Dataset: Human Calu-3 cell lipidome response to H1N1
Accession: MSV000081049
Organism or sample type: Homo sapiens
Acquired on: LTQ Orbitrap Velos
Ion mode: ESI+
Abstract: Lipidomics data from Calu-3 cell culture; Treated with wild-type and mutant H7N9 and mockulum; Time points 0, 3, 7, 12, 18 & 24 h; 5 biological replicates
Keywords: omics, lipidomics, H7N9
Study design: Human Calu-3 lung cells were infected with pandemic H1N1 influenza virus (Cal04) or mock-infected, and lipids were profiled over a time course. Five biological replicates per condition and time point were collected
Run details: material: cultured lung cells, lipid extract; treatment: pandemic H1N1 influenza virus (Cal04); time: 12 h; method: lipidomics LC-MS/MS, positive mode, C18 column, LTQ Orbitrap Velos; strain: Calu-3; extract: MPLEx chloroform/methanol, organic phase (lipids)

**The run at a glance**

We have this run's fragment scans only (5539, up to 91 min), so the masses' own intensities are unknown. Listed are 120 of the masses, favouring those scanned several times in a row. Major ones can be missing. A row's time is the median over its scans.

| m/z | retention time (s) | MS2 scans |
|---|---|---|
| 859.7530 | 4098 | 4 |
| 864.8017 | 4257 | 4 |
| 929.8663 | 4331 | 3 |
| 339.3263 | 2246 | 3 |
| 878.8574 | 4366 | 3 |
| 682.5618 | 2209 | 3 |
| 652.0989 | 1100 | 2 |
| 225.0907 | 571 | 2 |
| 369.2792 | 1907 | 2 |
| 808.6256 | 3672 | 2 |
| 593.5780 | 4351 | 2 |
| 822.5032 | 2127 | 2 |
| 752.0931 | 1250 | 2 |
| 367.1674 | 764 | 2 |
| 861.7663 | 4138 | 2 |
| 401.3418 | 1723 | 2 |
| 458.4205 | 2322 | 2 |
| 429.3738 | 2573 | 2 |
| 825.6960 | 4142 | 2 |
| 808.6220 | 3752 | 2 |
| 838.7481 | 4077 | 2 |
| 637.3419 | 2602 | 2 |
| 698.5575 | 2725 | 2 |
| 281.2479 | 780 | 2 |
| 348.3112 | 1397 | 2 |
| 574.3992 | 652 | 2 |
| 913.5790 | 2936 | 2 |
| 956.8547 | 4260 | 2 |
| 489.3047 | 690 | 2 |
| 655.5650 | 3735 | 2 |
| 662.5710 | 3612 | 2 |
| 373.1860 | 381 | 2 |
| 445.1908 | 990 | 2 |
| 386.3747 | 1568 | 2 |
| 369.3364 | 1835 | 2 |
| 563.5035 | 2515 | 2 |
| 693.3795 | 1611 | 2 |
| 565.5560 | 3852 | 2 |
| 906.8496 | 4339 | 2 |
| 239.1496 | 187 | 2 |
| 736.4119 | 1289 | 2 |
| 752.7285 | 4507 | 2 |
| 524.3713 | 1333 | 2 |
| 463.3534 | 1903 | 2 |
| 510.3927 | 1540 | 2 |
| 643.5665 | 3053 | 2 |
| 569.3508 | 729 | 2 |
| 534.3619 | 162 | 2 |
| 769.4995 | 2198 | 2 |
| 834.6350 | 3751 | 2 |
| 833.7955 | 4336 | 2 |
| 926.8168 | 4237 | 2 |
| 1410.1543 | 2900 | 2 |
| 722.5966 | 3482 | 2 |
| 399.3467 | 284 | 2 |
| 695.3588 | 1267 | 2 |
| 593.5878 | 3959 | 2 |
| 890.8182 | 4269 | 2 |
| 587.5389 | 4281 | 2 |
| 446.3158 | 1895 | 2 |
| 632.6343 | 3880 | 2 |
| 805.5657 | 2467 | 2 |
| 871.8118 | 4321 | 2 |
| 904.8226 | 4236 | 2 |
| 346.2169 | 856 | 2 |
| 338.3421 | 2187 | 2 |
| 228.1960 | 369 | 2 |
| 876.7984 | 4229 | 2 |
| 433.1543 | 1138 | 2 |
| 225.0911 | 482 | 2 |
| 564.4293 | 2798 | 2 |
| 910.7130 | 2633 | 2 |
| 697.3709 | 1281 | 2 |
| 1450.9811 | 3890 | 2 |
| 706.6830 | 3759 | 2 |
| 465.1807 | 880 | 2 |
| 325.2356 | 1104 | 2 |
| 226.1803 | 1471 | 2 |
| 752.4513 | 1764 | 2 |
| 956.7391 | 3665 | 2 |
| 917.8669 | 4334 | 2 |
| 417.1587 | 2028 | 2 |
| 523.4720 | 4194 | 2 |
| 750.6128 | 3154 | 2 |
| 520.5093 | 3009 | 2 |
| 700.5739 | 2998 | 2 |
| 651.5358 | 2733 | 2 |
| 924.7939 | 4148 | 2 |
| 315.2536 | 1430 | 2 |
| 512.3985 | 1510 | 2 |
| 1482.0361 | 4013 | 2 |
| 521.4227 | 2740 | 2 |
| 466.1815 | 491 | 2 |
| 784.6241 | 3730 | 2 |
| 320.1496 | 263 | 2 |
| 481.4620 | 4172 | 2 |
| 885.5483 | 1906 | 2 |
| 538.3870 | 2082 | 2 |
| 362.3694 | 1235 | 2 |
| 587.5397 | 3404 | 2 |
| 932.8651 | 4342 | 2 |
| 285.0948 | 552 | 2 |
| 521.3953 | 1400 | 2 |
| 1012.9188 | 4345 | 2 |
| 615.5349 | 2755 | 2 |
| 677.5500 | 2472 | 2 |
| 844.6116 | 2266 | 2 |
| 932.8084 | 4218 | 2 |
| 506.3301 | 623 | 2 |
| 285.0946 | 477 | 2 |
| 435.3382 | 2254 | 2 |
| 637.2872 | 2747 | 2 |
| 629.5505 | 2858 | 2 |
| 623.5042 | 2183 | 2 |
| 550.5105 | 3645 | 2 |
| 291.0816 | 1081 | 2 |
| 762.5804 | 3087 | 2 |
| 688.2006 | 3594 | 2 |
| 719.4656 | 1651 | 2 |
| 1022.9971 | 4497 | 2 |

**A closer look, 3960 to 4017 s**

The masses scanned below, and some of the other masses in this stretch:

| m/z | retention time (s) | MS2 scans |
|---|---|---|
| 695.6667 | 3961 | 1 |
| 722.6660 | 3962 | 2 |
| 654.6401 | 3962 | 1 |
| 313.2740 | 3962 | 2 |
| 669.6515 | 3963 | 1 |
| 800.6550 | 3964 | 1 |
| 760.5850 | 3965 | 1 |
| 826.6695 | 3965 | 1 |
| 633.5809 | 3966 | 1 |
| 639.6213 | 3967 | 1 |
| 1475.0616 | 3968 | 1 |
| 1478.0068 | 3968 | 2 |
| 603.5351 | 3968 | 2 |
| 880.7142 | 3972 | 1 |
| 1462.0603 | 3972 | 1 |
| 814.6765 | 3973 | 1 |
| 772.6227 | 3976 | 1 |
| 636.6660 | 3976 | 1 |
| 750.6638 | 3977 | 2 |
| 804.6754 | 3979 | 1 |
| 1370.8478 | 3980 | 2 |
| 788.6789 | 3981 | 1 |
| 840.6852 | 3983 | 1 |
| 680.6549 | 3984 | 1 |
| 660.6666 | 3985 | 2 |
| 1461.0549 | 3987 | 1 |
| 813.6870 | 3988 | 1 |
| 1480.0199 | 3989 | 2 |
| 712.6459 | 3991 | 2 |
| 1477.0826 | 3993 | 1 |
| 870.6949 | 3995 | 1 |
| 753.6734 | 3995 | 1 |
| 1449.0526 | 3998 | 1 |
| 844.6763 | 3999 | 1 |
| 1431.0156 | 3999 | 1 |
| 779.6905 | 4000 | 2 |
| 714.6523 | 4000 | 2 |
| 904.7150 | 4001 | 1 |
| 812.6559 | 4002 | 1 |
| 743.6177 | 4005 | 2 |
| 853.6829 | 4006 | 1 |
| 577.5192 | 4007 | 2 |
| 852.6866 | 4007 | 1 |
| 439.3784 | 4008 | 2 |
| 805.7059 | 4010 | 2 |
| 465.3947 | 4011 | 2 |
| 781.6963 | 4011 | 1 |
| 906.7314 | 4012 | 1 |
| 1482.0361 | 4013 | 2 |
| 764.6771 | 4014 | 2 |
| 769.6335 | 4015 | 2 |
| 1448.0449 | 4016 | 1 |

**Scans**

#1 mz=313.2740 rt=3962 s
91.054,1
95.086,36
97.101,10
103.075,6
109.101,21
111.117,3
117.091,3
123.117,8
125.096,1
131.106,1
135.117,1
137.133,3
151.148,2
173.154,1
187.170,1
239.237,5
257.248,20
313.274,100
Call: The ion is C19H37O3+. Confidence 1.00.
Peaks:
95.086 C7H11+
97.101 C7H13+
103.075 C5H11O2+
109.101 C8H13+
111.117 C8H15+
117.091 C6H13O2+
123.117 C9H15+
135.117 C10H15+
137.133 C10H17+
151.148 C11H19+
239.237 C16H31O+ loss of C3H6O2
257.248 C16H33O2+ loss of C3H4O
313.274 precursor

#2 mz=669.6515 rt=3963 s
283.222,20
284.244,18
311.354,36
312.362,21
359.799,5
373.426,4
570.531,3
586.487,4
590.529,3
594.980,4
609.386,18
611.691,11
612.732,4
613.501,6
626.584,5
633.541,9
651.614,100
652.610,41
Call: Ranked ion formulas (unconfirmed): C41H85N2O4+ 0.19.

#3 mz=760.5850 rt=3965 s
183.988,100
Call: The ion is C42H83NO8P+.

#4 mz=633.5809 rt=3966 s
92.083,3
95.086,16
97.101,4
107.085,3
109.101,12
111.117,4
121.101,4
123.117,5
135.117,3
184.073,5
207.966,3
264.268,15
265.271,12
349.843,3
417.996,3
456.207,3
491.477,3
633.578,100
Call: Low-mass fragments fit 135.117 C10H15+, 123.117 C9H15+, 121.101 C9H13+, 111.117 C8H15+, 109.101 C8H13+, 107.085 C8H11+, 97.101 C7H13+, 95.086 C7H11+.

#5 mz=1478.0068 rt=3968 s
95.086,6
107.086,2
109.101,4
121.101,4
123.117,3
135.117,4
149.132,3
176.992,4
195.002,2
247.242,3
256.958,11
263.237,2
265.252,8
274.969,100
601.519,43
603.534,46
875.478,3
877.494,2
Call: Tentatively the lipid CL 72:5 (C81H148O17P2, [M+Na]+). Confidence 0.58.
Peaks:
95.086 C7H11+
109.101 C8H13+
176.992 C3H7NaO5P+
256.958 C3H8NaO8P2+
265.252 C18H33O+
274.969 C3H10NaO9P2+

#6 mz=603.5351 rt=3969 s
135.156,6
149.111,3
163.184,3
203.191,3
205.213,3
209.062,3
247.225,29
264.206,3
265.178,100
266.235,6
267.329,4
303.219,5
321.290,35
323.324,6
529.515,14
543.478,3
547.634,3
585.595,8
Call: Ion formula probably C39H71O4+.

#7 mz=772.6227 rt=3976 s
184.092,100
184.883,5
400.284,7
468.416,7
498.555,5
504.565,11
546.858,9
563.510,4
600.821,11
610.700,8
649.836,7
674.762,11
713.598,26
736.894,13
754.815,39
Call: Ion formula probably C44H87NO7P+. A better scan would help confirm this.

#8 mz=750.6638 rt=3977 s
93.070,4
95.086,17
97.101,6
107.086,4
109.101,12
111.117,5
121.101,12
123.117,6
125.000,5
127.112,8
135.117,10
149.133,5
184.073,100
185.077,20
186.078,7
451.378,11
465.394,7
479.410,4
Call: Low-mass fragments fit 149.133 C11H17+, 135.117 C10H15+, 127.112 C8H15O+, 123.117 C9H15+, 121.101 C9H13+, 109.101 C8H13+, 97.101 C7H13+, 95.086 C7H11+.

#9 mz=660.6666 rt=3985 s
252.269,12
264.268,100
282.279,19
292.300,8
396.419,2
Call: The fragments point to ceramide: Cer 18:1;O2/26:0, C44H87NO3, [M+H-H2O]+. Double-bond positions are not determined.
Peaks:
252.269 C17H34N+
264.268 C18H34N+
282.279 C18H36NO+
292.300 C20H38N+

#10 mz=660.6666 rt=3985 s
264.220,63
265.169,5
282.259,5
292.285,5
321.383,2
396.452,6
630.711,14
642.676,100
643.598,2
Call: The ion is C44H86NO2+. A better scan would help confirm this. Some main peaks are unassigned, so the spectrum may be mixed.

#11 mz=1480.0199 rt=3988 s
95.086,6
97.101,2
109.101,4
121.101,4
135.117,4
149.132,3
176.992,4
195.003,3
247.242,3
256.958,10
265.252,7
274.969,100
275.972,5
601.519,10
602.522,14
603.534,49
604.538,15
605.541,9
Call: Ion formula probably C81H150NaO17P2+. A better scan would help confirm this. Confidence 0.80.
Peaks:
95.086 C7H11+
109.101 C8H13+
176.992 C3H7NaO5P+
256.958 C3H8NaO8P2+
265.252 C18H33O+
274.969 C3H10NaO9P2+

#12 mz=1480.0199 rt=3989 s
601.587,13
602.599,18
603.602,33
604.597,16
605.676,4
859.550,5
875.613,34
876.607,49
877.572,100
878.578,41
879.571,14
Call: Ion formula probably C81H150NaO17P2+. A better scan would help confirm this. Some main peaks are unassigned, so the spectrum may be mixed.

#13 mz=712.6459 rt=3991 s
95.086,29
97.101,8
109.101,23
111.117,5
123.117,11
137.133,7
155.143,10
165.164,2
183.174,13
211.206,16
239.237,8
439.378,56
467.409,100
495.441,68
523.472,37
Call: Level 3: TG 40:0 | C43H82O6 | [M+NH4]+. Sum composition; the individual chains are not resolved.
Peaks:
95.086 C7H11+
97.101 C7H13+
109.101 C8H13+
111.117 C8H15+
123.117 C9H15+
137.133 C10H17+
155.143 C10H19O+
183.174 C12H23O+
211.206 C14H27O+
239.237 C16H31O+
439.378 C27H51O4+
467.409 C29H55O4+
495.441 C31H59O4+
523.472 C33H63O4+

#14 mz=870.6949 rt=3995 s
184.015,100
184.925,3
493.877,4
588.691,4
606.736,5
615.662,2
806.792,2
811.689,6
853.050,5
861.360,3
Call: Ion formula probably C50H97NO8P+. Confidence 0.58. Likely class: Glycerophospholipids.
Peaks:
184.015 C7H7NO3P+

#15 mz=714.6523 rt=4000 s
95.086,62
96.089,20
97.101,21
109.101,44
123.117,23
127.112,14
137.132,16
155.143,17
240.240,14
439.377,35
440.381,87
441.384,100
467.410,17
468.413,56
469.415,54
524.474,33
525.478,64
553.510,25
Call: Ion formula probably C43H86NO6+. What was isolated is the M+2 isotope of that ion. Confidence 0.61.

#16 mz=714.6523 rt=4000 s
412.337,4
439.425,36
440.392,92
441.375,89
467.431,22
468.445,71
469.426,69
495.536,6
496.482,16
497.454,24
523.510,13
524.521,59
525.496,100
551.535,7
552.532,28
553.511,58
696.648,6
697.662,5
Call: Ion formula probably C43H86NO6+. What was isolated is the M+2 isotope of that ion.

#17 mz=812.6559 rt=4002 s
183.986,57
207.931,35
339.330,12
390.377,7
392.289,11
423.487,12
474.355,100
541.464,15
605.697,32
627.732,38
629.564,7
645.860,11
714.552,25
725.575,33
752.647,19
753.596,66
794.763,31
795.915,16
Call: Ion formula probably C47H91NO7P+. A better scan would help confirm this.

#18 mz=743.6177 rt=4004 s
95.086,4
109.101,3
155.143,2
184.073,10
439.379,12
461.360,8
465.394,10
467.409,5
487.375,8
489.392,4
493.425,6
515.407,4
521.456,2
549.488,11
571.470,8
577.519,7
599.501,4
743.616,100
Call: Low-mass fragments fit 109.101 C8H13+, 95.086 C7H11+. Ranked ion formulas (unconfirmed): C42H83N2O8+ 0.14.

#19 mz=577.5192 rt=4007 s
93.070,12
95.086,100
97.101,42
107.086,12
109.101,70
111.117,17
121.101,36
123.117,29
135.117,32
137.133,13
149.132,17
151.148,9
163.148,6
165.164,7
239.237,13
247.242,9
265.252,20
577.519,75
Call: The ion is C37H69O4+. Confidence 1.00.
Peaks:
93.070 C7H9+
95.086 C7H11+
97.101 C7H13+
107.086 C8H11+
109.101 C8H13+
111.117 C8H15+
121.101 C9H13+
123.117 C9H15+
135.117 C10H15+
137.133 C10H17+
149.132 C11H17+
151.148 C11H19+
163.148 C12H19+
165.164 C12H21+
239.237 C16H31O+
247.242 C18H31+
265.252 C18H33O+
577.519 precursor

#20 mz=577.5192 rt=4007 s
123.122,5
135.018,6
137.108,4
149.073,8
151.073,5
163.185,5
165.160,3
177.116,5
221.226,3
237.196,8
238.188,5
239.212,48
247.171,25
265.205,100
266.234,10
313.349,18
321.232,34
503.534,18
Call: The ion is C37H69O4+. A better scan would help confirm this.

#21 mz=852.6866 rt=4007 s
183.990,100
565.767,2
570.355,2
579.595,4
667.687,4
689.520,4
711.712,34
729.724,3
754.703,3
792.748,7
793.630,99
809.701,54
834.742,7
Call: Ion formula probably C50H95NO7P+. Another ion of the same compound would help confirm this.

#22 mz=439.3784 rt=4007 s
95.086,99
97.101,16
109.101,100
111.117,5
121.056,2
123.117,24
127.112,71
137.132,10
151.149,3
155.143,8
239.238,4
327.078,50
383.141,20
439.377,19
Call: Ion C27H51O4+, likely [M+H-H2O]+ of C27H52O5; structure open. Confidence 0.94. Likely class: Glycerolipids.
Peaks:
95.086 C7H11+
97.101 C7H13+
109.101 C8H13+
111.117 C8H15+
123.117 C9H15+
127.112 C8H15O+
137.132 C10H17+
155.143 C10H19O+
439.377 precursor

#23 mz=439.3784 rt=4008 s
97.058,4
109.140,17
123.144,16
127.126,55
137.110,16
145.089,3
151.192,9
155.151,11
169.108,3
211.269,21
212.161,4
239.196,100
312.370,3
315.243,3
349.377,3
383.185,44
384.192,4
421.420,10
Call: Ion formula probably C27H51O4+. A better scan would help confirm this.

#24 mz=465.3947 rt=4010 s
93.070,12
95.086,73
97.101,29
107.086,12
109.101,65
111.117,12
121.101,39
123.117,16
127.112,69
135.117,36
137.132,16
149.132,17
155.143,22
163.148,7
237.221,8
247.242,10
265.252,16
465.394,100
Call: The ion is C29H53O4+. Confidence 0.98.
Peaks:
93.070 C7H9+
95.086 C7H11+
97.101 C7H13+
107.086 C8H11+
109.101 C8H13+
111.117 C8H15+
121.101 C9H13+
123.117 C9H15+
127.112 C8H15O+
135.117 C10H15+
137.132 C10H17+
149.132 C11H17+
155.143 C10H19O+
163.148 C12H19+
237.221 C16H29O+
247.242 C18H31+
265.252 C18H33O+
465.394 precursor

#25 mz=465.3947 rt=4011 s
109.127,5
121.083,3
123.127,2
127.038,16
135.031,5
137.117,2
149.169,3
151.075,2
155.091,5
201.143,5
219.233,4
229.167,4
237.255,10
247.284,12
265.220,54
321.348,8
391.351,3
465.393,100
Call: The ion is C29H53O4+. A better scan would help confirm this.

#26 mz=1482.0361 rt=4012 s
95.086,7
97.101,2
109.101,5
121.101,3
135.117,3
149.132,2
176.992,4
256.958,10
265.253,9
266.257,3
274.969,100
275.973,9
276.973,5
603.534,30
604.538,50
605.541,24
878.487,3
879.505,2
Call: Ion formula probably C81H150NaO17P2+. What was isolated is the M+2 isotope of that ion.

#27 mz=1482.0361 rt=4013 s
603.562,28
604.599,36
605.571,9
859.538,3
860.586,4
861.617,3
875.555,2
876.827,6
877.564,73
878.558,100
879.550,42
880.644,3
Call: Ion formula probably C81H150NaO17P2+. What was isolated is the M+2 isotope of that ion.

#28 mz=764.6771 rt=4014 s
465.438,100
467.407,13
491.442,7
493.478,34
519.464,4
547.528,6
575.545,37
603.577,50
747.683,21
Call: Ion formula probably C47H90NO6+.

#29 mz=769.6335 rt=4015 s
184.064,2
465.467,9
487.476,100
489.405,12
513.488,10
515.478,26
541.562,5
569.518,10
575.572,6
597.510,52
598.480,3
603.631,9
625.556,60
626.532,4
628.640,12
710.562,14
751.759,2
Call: Ion formula probably C47H86NaO6+. A better scan would help confirm this. Confidence 0.85.
Peaks:
465.467 C31H61O2+
513.488 C32H65O4+
515.478 C33H64NaO2+
575.572 C37H76NaO2+
597.510 C36H69O6+

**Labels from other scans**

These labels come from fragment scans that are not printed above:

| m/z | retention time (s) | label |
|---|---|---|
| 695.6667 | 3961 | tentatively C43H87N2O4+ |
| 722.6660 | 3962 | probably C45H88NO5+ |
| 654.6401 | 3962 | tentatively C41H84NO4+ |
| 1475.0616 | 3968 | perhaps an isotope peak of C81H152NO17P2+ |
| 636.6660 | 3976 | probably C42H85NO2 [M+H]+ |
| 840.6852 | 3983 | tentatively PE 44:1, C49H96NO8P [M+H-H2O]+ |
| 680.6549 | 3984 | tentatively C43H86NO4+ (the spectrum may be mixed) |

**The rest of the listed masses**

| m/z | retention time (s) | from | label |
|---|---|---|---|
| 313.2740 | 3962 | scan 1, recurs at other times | C19H37O3+ (perhaps background, or a peak's tail) |
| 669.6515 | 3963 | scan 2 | no label |
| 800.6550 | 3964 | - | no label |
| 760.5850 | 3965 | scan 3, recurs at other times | probably C42H83NO8P+ (perhaps background, or a peak's tail) |
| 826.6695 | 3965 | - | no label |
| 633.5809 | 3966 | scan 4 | no label |
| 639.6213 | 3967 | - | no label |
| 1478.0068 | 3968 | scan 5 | tentatively CL 72:5, C81H148O17P2 [M+Na]+ |
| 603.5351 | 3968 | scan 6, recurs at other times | tentatively C39H71O4+ (perhaps background, or a peak's tail) |
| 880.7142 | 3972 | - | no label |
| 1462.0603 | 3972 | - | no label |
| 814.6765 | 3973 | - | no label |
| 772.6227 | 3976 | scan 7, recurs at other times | tentatively C44H87NO7P+ (perhaps background, or a peak's tail) |
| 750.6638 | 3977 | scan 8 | no label |
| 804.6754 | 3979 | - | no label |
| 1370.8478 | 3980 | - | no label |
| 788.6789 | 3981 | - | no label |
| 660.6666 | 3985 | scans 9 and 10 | Cer 18:1;O2/26:0, C44H87NO3 [M+H-H2O]+ |
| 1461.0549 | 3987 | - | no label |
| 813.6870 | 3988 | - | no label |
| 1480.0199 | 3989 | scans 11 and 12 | tentatively C81H150NaO17P2+ |
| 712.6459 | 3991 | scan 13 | TG 40:0, C43H82O6 [M+NH4]+ |
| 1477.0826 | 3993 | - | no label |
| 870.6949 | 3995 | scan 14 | tentatively C50H97NO8P+ |
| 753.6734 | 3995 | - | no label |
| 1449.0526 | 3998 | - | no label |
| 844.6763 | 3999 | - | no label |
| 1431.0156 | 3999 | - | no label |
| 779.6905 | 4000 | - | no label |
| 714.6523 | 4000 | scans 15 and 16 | perhaps an isotope peak of C43H86NO6+ |
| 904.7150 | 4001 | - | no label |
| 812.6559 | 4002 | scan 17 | tentatively C47H91NO7P+ |
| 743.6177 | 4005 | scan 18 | no label |
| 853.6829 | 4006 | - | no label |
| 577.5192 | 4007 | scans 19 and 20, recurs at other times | C37H69O4+ (perhaps background, or a peak's tail) |
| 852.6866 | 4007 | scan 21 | tentatively C50H95NO7P+ |
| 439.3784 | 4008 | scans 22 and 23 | probably C27H52O5 [M+H-H2O]+ |
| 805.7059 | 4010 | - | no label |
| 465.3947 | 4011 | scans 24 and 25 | C29H53O4+ |
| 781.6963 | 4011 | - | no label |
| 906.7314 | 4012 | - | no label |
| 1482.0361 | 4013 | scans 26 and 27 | perhaps an isotope peak of C81H150NaO17P2+ |
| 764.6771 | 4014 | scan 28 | tentatively C47H90NO6+ |
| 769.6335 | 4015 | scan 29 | tentatively C47H86NaO6+ |
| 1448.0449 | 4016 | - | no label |